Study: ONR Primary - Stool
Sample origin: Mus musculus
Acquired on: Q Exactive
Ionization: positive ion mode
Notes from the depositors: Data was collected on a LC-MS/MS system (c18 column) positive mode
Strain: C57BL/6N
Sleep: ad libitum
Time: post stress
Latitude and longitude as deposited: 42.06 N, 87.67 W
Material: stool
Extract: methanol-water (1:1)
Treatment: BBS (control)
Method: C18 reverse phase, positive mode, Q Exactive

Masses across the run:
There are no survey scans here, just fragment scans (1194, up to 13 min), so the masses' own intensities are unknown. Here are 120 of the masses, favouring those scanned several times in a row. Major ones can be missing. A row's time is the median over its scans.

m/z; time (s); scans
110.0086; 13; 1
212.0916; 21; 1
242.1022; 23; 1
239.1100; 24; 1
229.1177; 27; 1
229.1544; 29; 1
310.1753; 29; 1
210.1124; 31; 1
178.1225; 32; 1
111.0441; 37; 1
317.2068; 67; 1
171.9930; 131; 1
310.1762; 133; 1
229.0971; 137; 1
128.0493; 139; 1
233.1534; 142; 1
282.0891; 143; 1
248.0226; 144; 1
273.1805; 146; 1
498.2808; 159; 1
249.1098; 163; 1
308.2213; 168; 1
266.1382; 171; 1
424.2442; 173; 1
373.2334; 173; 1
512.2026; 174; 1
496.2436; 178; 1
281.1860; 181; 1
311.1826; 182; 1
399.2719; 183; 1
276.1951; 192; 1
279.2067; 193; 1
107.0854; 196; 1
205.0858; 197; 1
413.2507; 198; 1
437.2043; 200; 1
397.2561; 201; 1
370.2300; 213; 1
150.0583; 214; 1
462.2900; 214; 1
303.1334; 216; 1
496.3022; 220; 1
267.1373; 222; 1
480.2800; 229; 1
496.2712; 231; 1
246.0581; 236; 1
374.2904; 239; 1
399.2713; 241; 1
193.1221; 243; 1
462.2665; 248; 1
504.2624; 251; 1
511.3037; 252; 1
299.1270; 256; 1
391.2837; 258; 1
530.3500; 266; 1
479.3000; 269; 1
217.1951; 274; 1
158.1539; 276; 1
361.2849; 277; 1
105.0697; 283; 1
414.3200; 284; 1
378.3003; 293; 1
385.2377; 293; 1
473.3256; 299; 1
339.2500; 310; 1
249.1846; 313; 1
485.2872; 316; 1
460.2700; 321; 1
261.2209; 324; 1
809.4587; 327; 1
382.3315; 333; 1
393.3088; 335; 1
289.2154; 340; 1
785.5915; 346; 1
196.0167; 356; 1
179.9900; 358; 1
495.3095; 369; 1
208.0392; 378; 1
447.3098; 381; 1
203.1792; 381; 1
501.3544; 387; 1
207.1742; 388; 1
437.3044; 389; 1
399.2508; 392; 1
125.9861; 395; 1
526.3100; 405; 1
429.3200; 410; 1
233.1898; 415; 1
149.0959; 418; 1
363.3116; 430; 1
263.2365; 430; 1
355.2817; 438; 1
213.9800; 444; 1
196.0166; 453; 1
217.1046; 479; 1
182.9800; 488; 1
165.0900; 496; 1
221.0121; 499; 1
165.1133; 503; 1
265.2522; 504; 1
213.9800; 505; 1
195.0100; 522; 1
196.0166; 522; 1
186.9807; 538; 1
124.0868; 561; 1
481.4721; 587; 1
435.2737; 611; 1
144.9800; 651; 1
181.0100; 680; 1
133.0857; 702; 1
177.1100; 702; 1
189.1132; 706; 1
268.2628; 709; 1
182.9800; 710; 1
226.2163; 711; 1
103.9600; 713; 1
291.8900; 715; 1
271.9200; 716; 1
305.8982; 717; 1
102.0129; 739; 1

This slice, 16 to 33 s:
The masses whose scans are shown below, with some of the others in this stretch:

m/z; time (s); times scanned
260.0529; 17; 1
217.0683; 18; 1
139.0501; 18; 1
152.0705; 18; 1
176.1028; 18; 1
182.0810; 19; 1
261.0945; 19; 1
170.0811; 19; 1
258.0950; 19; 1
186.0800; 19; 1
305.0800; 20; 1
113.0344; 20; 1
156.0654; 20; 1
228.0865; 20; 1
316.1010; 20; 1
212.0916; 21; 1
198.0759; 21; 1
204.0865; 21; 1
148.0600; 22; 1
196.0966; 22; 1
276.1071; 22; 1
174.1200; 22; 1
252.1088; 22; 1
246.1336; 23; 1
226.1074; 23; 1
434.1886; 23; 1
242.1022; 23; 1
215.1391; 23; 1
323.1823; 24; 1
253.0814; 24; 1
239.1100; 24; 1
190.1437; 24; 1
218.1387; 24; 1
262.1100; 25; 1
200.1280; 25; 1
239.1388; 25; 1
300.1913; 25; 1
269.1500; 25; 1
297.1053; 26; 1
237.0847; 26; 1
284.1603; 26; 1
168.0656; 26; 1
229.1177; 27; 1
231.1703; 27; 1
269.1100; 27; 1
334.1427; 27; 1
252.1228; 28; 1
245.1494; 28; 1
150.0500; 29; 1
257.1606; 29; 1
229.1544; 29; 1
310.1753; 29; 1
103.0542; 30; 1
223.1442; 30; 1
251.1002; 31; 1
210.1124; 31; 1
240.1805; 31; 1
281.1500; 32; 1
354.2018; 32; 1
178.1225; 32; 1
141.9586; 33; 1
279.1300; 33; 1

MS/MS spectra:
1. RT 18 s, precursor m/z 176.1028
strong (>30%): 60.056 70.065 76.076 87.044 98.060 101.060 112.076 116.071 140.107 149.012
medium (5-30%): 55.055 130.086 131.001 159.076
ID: Likely formula C6H13N3O3 ([M+H]+, ion C6H14N3O3+). Confidence 0.91.
Chance of each structure for C6H13N3O3 [M+H]+: Citrulline, NC(=O)NCCCC(N)C(=O)O: 0.19 | other: 0.81
Peaks: 55.055: C4H7+ | 70.065: C4H8N+ | 76.076: C3H10NO+ | 87.044: C4H7O2+ | 98.060: C5H8NO+ | 101.060: C5H9O2+ | 116.071: C5H10NO2+ | 159.076: C6H11N2O3+

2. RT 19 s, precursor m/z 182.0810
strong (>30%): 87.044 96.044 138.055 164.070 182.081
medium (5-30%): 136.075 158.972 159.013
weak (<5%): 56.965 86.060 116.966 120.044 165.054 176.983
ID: The ion is C9H12NO3+. Confidence 1.00.
Peaks: 86.060: C4H8NO+ | 87.044: C4H7O2+ | 96.044: C5H6NO+ | 120.044: C7H6NO+ | 136.075: C8H10NO+ | 138.055: C7H8NO2+ | 164.070: C9H10NO2+ | 165.054: C9H9O3+ | 182.081: C9H12NO3+ (precursor)

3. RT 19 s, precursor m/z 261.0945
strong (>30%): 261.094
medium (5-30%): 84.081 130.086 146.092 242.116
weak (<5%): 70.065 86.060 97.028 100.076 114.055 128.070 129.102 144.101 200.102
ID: Small ions: 146.092 C5H12N3O2+, 130.086 C6H12NO2+, 129.102 C6H13N2O+, 128.070 C6H10NO2+, 114.055 C5H8NO2+, 100.076 C5H10NO+, 97.028 C5H5O2+, 86.060 C4H8NO+, 84.081 C5H10N+, 70.065 C4H8N+.

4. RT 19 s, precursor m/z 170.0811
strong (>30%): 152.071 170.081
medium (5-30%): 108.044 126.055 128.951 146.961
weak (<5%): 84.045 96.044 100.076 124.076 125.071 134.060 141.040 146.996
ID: The ion is C8H12NO3+. Confidence 0.99.
Peaks: 84.045: C4H6NO+ | 96.044: C5H6NO+ | 100.076: C5H10NO+ | 108.044: C6H6NO+ | 124.076: C7H10NO+ | 126.055: C6H8NO2+ | 134.060: C8H8NO+ | 152.071: C8H10NO2+ | 170.081: C8H12NO3+ (precursor)

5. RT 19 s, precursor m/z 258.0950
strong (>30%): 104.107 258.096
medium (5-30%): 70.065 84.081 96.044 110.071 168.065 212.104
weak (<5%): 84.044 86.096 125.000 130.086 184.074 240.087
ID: Tentative composition C9H17NNaO6+. Another ion of the same compound would help confirm this. Confidence 0.88.
Peaks: 70.065: C4H8N+ | 84.044: C4H6NO+ | 84.081: C5H10N+ | 86.096: C5H12N+ | 96.044: C5H6NO+ | 104.107: C5H14NO+ | 130.086: C6H12NO2+ | 168.065: C8H10NO3+ | 258.096: C9H17NNaO6+ (precursor)

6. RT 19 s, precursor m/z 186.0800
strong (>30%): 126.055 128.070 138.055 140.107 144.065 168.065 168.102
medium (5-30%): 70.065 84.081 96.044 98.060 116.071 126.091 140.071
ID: Small ions: 140.107 C8H14NO+, 84.081 C5H10N+, 70.065 C4H8N+.

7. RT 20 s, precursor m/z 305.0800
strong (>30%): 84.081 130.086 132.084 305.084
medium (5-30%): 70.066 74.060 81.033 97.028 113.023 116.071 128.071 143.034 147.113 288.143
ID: Small ions: 147.113 C6H15N2O2+, 128.071 C6H10NO2+, 116.071 C5H10NO2+, 113.023 C5H5O3+, 97.028 C5H5O2+, 84.081 C5H10N+, 81.033 C5H5O+, 74.060 C3H8NO+, 70.066 C4H8N+. Ranked ion formulas (unconfirmed): C11H17N2O6S+ 0.50.

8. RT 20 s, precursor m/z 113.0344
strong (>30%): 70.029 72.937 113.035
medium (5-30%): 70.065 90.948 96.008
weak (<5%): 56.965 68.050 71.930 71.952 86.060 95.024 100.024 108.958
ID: Likely Uracil, O=c1cc[nH]c(=O)[nH]1 (C4H4N2O2, [M+H]+).

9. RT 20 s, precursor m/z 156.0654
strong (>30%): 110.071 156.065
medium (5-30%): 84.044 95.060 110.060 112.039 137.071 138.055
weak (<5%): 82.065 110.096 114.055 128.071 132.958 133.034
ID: The ion is C7H10NO3+. A better scan would help confirm this. Confidence 0.94.
Peaks: 82.065: C5H8N+ | 84.044: C4H6NO+ | 110.060: C6H8NO+ | 112.039: C5H6NO2+ | 114.055: C5H8NO2+ | 128.071: C6H10NO2+ | 138.055: C7H8NO2+ | 156.065: C7H10NO3+ (precursor)

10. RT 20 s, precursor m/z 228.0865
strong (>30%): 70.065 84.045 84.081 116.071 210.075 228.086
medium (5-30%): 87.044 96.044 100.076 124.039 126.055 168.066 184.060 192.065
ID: Likely formula C10H13NO5 ([M+H]+, ion C10H14NO5+). Confidence 0.80.
Peaks: 70.065: C4H8N+ | 84.045: C4H6NO+ | 84.081: C5H10N+ | 87.044: C4H7O2+ | 96.044: C5H6NO+ | 100.076: C5H10NO+ | 116.071: C5H10NO2+ | 124.039: C6H6NO2+ | 126.055: C6H8NO2+ | 168.066: C8H10NO3+ | 184.060: C8H10NO4+ | 192.065: C10H10NO3+ | 210.075: C10H12NO4+ | 228.086: C10H14NO5+ (precursor)

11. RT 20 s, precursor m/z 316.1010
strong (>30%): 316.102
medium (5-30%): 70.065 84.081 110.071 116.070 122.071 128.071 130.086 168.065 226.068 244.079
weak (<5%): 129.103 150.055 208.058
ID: Tentatively N-Acetylmuramic Acid, CC(=O)NC1C(O)OC(CO)C(O)C1OC(C)C(=O)O (C11H19NO8, [M+Na]+). A better scan would help confirm this. Confidence 0.50.
Chance of each structure for C11H19NO8 [M+Na]+: N-Acetylmuramic Acid, CC(=O)NC1C(O)OC(CO)C(O)C1OC(C)C(=O)O: 0.59 | other: 0.41
Peaks: 70.065: C4H8N+ | 84.081: C5H10N+ | 116.070: C5H10NO2+ | 128.071: C6H10NO2+ | 130.086: C6H12NO2+ | 150.055: C8H8NO2+ | 168.065: C8H10NO3+ | 208.058: C8H11NNaO4+ | 226.068: C8H13NNaO5+ | 244.079: C8H15NNaO6+ | 316.102: C11H19NNaO8+ (precursor)

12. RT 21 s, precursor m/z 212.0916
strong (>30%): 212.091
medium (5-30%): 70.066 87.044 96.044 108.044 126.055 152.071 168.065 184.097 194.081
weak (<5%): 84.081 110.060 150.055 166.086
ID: The ion is C10H14NO4+. Confidence 0.99.
Chance of each structure for C10H13NO4 [M+H]+: 4-[2-formyl-5-(hydroxymethyl)pyrrol-1-yl]butanoic acid, O=Cc1ccc(CO)n1CCCC(=O)O: 0.15 | 4-[5-hydroxy-2-(hydroxymethyl)pyridin-1-ium-1-yl]butanoate, O=C([O-])CCC[n+]1cc(O)ccc1CO: 0.08 | 4-(3-hydroxy-2-methyl-4-oxo-1-pyridinyl)butanoic acid, Cc1c(O)c(=O)ccn1CCCC(=O)O: 0.03 | other: 0.74
Peaks: 70.066: C4H8N+ | 84.081: C5H10N+ | 87.044: C4H7O2+ | 96.044: C5H6NO+ | 108.044: C6H6NO+ | 110.060: C6H8NO+ | 126.055: C6H8NO2+ | 150.055: C8H8NO2+ | 152.071: C8H10NO2+ | 166.086: C9H12NO2+ | 168.065: C8H10NO3+ | 184.097: C9H14NO3+ | 194.081: C10H12NO3+ | 212.091: C10H14NO4+ (precursor)

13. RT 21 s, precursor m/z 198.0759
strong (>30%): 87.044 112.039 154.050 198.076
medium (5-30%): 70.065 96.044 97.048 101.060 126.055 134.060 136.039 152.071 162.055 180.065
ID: The ion is C9H12NO4+. Confidence 0.99.
Chance of each structure for C9H11NO4 [M+H]+: CC(O)C1C(=O)N2C(C(=O)O)=CCC12: 0.37 | other: 0.63
Peaks: 70.065: C4H8N+ | 87.044: C4H7O2+ | 96.044: C5H6NO+ | 101.060: C5H9O2+ | 112.039: C5H6NO2+ | 126.055: C6H8NO2+ | 134.060: C8H8NO+ | 136.039: C7H6NO2+ | 152.071: C8H10NO2+ | 154.050: C7H8NO3+ | 162.055: C9H8NO2+ | 180.065: C9H10NO3+ | 198.076: C9H12NO4+ (precursor)

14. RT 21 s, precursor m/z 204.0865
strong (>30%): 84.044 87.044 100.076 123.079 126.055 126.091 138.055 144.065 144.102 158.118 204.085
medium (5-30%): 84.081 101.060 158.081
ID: The ion is C8H14NO5+. Confidence 0.99.
Peaks: 84.044: C4H6NO+ | 84.081: C5H10N+ | 87.044: C4H7O2+ | 100.076: C5H10NO+ | 101.060: C5H9O2+ | 126.055: C6H8NO2+ | 126.091: C7H12NO+ | 138.055: C7H8NO2+ | 144.065: C6H10NO3+ | 158.081: C7H12NO3+ | 204.085: C8H14NO5+ (precursor)

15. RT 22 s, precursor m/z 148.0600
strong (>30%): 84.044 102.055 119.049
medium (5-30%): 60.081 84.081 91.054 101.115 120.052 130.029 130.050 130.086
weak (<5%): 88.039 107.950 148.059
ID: C5H9NO4, seen as [M+H]+; assigned to glutamic acid, NC(CCC(=O)O)C(=O)O. Confidence 0.92. Likely class: Carboxylic acids and derivatives.
Chance of each structure for C5H9NO4 [M+H]+: glutamic acid, NC(CCC(=O)O)C(=O)O: 0.92 | other: 0.08
Peaks: 60.081: C3H10N+ | 84.044: C4H6NO+ | 88.039: C3H6NO2+ | 102.055: C4H8NO2+ | 130.050: C5H8NO3+ | 148.059: C5H10NO4+ (precursor)

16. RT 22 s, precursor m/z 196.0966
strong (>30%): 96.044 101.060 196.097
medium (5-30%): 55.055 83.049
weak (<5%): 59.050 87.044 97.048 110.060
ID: The ion is C10H14NO3+. Confidence 0.99.
Chance of each structure for C10H13NO3 [M+H]+: 5-(4-oxo-1-pyridinyl)pentanoic acid, O=C(O)CCCCn1ccc(=O)cc1: 0.14 | O=C([O-])CCCC[n+]1cccc(O)c1 (in silico): 0.03 | other: 0.83
Peaks: 55.055: C4H7+ | 59.050: C3H7O+ | 83.049: C5H7O+ | 87.044: C4H7O2+ | 96.044: C5H6NO+ | 101.060: C5H9O2+ | 110.060: C6H8NO+ | 196.097: C10H14NO3+ (precursor)

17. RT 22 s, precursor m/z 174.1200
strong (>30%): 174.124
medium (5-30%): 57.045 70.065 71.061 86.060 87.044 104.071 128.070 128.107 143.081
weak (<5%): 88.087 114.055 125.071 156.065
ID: Not annotated.

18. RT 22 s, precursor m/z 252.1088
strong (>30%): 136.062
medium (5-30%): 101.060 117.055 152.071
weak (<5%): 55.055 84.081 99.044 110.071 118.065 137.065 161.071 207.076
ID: Tentatively Deoxyadenosine, Nc1ncnc2c1ncn2C1CC(O)C(CO)O1 (C10H13N5O3, [M+H]+). Confidence 0.54.
Chance of each structure for C10H13N5O3 [M+H]+: Deoxyadenosine, Nc1ncnc2c1ncn2C1CC(O)C(CO)O1: 0.54 | 5'-deoxyadenosine, CC1OC(n2cnc3c(N)ncnc32)C(O)C1O: 0.05 | other: 0.41
Peaks: 84.081: C5H10N+ | 99.044: C5H7O2+ | 101.060: C5H9O2+ | 117.055: C5H9O3+ | 136.062: C5H6N5+ | 152.071: C8H10NO2+

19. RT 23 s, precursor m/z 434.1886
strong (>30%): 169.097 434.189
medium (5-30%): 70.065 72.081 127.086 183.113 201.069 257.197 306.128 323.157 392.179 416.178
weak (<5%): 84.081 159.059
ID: Likely formula C17H31N5O4S2 ([M+H]+, ion C17H32N5O4S2+). Confidence 0.87.
Peaks: 70.065: C4H8N+ | 72.081: C4H10N+ | 84.081: C5H10N+ | 127.086: C6H11N2O+ | 159.059: C6H11N2OS+ | 169.097: C8H13N2O2+ | 183.113: C9H15N2O2+ | 257.197: C12H25N4O2+ | 323.157: C12H27N4O2S2+ | 416.178: C17H30N5O3S2+ | 434.189: C17H32N5O4S2+ (precursor)

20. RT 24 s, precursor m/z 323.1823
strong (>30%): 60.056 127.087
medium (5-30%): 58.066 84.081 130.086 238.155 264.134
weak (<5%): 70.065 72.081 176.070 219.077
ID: Tentative composition C14H23N6O3+. Confidence 0.58.
Peaks: 58.066: C3H8N+ | 84.081: C5H10N+ | 127.087: C6H11N2O+ | 130.086: C6H12NO2+ | 238.155: C12H20N3O2+ | 264.134: C13H18N3O3+

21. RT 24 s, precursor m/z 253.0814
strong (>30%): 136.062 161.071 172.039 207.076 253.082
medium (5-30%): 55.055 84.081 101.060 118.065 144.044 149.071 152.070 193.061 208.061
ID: Likely formula C11H12N2O5 ([M+H]+, ion C11H13N2O5+). Confidence 0.85.
Chance of each structure for C11H12N2O5 [M+H]+: 2-[(2-aminobenzoyl)amino]butanedioic acid, Nc1ccccc1C(=O)NC(CC(=O)O)C(=O)O: 0.10 | other: 0.90
Peaks: 55.055: C4H7+ | 84.081: C5H10N+ | 101.060: C5H9O2+ | 118.065: C8H8N+ | 144.044: C9H6NO+ | 149.071: C8H9N2O+ | 152.070: C8H10NO2+ | 161.071: C9H9N2O+ | 172.039: C10H6NO2+ | 193.061: C9H9N2O3+ | 207.076: C10H11N2O3+ | 208.061: C10H10NO4+ | 253.082: C11H13N2O5+ (precursor)

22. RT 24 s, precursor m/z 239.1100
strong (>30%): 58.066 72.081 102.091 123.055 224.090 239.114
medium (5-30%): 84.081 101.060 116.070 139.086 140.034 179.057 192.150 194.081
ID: Small ions: 139.086 C7H11N2O+, 116.070 C5H10NO2+, 102.091 C5H12NO+, 101.060 C5H9O2+, 84.081 C5H10N+, 72.081 C4H10N+, 58.066 C3H8N+.

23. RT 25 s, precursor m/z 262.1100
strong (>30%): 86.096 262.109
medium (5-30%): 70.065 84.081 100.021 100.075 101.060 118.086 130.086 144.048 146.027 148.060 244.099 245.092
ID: Precursor loses H2O to 244.099. Small ions: 148.060 C5H10NO4+, 130.086 C6H12NO2+, 118.086 C5H12NO2+, 101.060 C5H9O2+, 100.075 C5H10NO+, 86.096 C5H12N+, 84.081 C5H10N+, 70.065 C4H8N+.

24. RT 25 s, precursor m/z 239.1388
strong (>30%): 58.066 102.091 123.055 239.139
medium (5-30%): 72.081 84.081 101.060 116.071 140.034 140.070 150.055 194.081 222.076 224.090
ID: Likely formula C12H18N2O3 ([M+H]+, ion C12H19N2O3+). Confidence 0.72.
Peaks: 58.066: C3H8N+ | 72.081: C4H10N+ | 84.081: C5H10N+ | 101.060: C5H9O2+ | 102.091: C5H12NO+ | 116.071: C5H10NO2+ | 123.055: C6H7N2O+ | 140.034: C6H6NO3+ | 140.070: C7H10NO2+ | 150.055: C8H8NO2+ | 194.081: C10H12NO3+ | 239.139: C12H19N2O3+ (precursor)

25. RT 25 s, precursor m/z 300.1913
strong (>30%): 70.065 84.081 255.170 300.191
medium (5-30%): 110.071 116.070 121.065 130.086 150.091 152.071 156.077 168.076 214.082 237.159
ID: Tentative composition C14H26N3O4+. A better scan would help confirm this. Confidence 0.77.
Peaks: 70.065: C4H8N+ | 84.081: C5H10N+ | 110.071: C5H8N3+ | 116.070: C5H10NO2+ | 121.065: C8H9O+ | 130.086: C6H12NO2+ | 150.091: C9H12NO+ | 152.071: C8H10NO2+ | 156.077: C6H10N3O2+ | 168.076: C7H10N3O2+ | 214.082: C8H12N3O4+ | 237.159: C13H21N2O2+ | 255.170: C13H23N2O3+ | 300.191: C14H26N3O4+ (precursor)

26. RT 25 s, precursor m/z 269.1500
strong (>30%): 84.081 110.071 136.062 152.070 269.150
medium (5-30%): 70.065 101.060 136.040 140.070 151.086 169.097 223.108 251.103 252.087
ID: Precursor loses C2H6O to 223.108. Small ions: 169.097 C8H13N2O2+, 151.086 C8H11N2O+, 140.070 C7H10NO2+, 136.062 C5H6N5+, 110.071 C5H8N3+, 101.060 C5H9O2+, 84.081 C5H10N+, 70.065 C4H8N+.

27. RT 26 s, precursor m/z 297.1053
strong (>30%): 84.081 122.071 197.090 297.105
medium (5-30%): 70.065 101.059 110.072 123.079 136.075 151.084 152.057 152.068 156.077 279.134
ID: The ion is C11H18N2NaO6+. Another ion of the same compound would help confirm this. Confidence 0.92.
Peaks: 70.065: C4H8N+ | 84.081: C5H10N+ | 101.059: C5H9O2+ | 123.079: C8H11O+ | 136.075: C8H10NO+ | 151.084: C6H12N2NaO+ | 152.068: C6H11NNaO2+ | 197.090: C7H14N2NaO3+ | 297.105: C11H18N2NaO6+ (precursor)

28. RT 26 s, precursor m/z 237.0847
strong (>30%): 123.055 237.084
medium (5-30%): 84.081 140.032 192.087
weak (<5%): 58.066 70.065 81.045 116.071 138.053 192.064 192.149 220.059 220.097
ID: Tentative composition C9H14N2NaO4+. Confidence 0.74.
Peaks: 58.066: C3H8N+ | 70.065: C4H8N+ | 81.045: C4H5N2+ | 84.081: C5H10N+ | 116.071: C5H10NO2+ | 123.055: C6H7N2O+ | 138.053: C5H9NNaO2+ | 140.032: C4H7NNaO3+ | 192.064: C8H11NNaO3+ | 237.084: C9H14N2NaO4+ (precursor)

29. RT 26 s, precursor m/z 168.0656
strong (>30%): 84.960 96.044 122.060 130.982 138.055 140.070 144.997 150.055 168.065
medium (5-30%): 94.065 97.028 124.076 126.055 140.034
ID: The ion is C8H10NO3+. Confidence 0.98.
Peaks: 94.065: C6H8N+ | 96.044: C5H6NO+ | 97.028: C5H5O2+ | 122.060: C7H8NO+ | 124.076: C7H10NO+ | 126.055: C6H8NO2+ | 138.055: C7H8NO2+ | 140.034: C6H6NO3+ | 140.070: C7H10NO2+ | 150.055: C8H8NO2+ | 168.065: C8H10NO3+ (precursor)

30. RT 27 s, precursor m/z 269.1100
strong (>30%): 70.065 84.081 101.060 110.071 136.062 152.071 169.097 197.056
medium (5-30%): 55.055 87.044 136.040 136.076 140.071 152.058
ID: Likely formula C10H18N2O5 ([M+Na]+, ion C10H18N2NaO5+). Another ion of the same compound would help confirm this. Confidence 0.72.
Peaks: 55.055: C4H7+ | 70.065: C4H8N+ | 84.081: C5H10N+ | 87.044: C4H7O2+ | 101.060: C5H9O2+ | 136.040: C7H6NO2+ | 136.076: C8H10NO+ | 140.071: C7H10NO2+ | 152.058: C7H8N2O2+• | 152.071: C8H10NO2+ | 169.097: C8H13N2O2+

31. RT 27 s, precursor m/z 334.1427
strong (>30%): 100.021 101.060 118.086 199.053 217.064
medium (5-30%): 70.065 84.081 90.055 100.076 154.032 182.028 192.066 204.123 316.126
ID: Small ions: 118.086 C5H12NO2+, 101.060 C5H9O2+, 100.076 C5H10NO+, 90.055 C3H8NO2+, 84.081 C5H10N+, 70.065 C4H8N+. Ranked ion formulas (unconfirmed): C13H24N3O5S+ 0.35.

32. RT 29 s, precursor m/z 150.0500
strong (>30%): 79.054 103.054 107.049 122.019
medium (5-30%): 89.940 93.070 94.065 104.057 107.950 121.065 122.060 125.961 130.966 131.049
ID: Precursor loses C2H4 to 122.019. Small ions: 103.054 C8H7+, 79.054 C6H7+.

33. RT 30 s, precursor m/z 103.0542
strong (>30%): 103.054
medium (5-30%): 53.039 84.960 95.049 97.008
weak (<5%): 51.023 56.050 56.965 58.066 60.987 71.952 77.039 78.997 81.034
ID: The ion is C8H7+. Another ion of the same compound would help confirm this.

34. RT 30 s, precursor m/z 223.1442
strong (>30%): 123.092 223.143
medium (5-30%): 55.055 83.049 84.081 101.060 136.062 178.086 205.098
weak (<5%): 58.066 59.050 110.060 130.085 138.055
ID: Tentative composition C12H19N2O2+. Confidence 0.64.
Peaks: 55.055: C4H7+ | 58.066: C3H8N+ | 59.050: C3H7O+ | 83.049: C5H7O+ | 84.081: C5H10N+ | 101.060: C5H9O2+ | 110.060: C6H8NO+ | 123.092: C7H11N2+ | 130.085: C6H12NO2+ | 138.055: C7H8NO2+ | 178.086: C10H12NO2+ | 223.143: C12H19N2O2+ (precursor)

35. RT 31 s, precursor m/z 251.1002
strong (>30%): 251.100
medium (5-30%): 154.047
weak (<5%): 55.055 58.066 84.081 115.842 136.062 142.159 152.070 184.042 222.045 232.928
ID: Likely formula C10H16N2O4 ([M+Na]+, ion C10H16N2NaO4+). Confidence 0.77. Likely class: Carboxylic acids and derivatives.
Peaks: 55.055: C4H7+ | 58.066: C3H8N+ | 84.081: C5H10N+ | 152.070: C8H10NO2+ | 154.047: C5H9NNaO3+ | 251.100: C10H16N2NaO4+ (precursor)

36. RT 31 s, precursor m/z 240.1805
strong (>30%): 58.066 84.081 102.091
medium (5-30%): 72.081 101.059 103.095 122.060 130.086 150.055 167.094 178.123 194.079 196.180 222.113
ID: Small ions: 58.066 C3H8N+.

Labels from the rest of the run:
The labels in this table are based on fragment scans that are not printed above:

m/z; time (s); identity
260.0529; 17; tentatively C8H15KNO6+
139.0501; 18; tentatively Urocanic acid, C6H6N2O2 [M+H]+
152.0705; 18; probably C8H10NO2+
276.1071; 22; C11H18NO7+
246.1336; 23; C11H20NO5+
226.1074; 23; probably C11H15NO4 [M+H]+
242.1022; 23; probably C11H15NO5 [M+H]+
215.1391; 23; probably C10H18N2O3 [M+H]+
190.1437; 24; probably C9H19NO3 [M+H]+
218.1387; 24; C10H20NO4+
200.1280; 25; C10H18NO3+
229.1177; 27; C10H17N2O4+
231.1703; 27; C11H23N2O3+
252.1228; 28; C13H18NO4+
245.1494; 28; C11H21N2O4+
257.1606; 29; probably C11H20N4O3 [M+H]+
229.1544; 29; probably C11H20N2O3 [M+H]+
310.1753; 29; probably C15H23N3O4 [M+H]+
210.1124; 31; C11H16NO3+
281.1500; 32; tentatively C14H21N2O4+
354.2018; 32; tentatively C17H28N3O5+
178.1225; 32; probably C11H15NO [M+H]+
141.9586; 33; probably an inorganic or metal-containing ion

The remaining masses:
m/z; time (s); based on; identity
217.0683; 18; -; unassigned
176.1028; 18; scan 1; probably C6H13N3O3 [M+H]+
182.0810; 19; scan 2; C9H12NO3+
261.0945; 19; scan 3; unassigned
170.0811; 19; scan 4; C8H12NO3+
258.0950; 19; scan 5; tentatively C9H17NNaO6+
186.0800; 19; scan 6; unassigned
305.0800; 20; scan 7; unassigned
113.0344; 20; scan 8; likely Uracil, C4H4N2O2 [M+H]+
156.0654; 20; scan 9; probably C7H10NO3+
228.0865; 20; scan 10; probably C10H13NO5 [M+H]+
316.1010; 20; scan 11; tentatively N-Acetylmuramic Acid, C11H19NO8 [M+Na]+
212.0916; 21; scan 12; C10H14NO4+
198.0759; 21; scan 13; C9H12NO4+
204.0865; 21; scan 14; C8H14NO5+
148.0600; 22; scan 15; glutamic acid, C5H9NO4 [M+H]+
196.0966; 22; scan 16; C10H14NO3+
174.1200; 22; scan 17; unassigned
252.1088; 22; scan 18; tentatively Deoxyadenosine, C10H13N5O3 [M+H]+
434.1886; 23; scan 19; probably C17H31N5O4S2 [M+H]+
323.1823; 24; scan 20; tentatively C14H23N6O3+
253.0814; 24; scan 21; probably C11H12N2O5 [M+H]+
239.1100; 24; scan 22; unassigned
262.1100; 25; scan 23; unassigned
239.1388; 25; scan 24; probably C12H18N2O3 [M+H]+
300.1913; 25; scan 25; tentatively C14H26N3O4+
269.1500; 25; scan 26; unassigned
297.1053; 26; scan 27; probably C11H18N2NaO6+
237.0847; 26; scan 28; tentatively C9H14N2NaO4+
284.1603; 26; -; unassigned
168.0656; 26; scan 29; C8H10NO3+
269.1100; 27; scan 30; probably C10H18N2O5 [M+Na]+
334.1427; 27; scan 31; unassigned
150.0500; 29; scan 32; unassigned
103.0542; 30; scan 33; probably C8H7+
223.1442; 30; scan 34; tentatively C12H19N2O2+
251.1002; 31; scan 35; probably C10H16N2O4 [M+Na]+
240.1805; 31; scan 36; unassigned
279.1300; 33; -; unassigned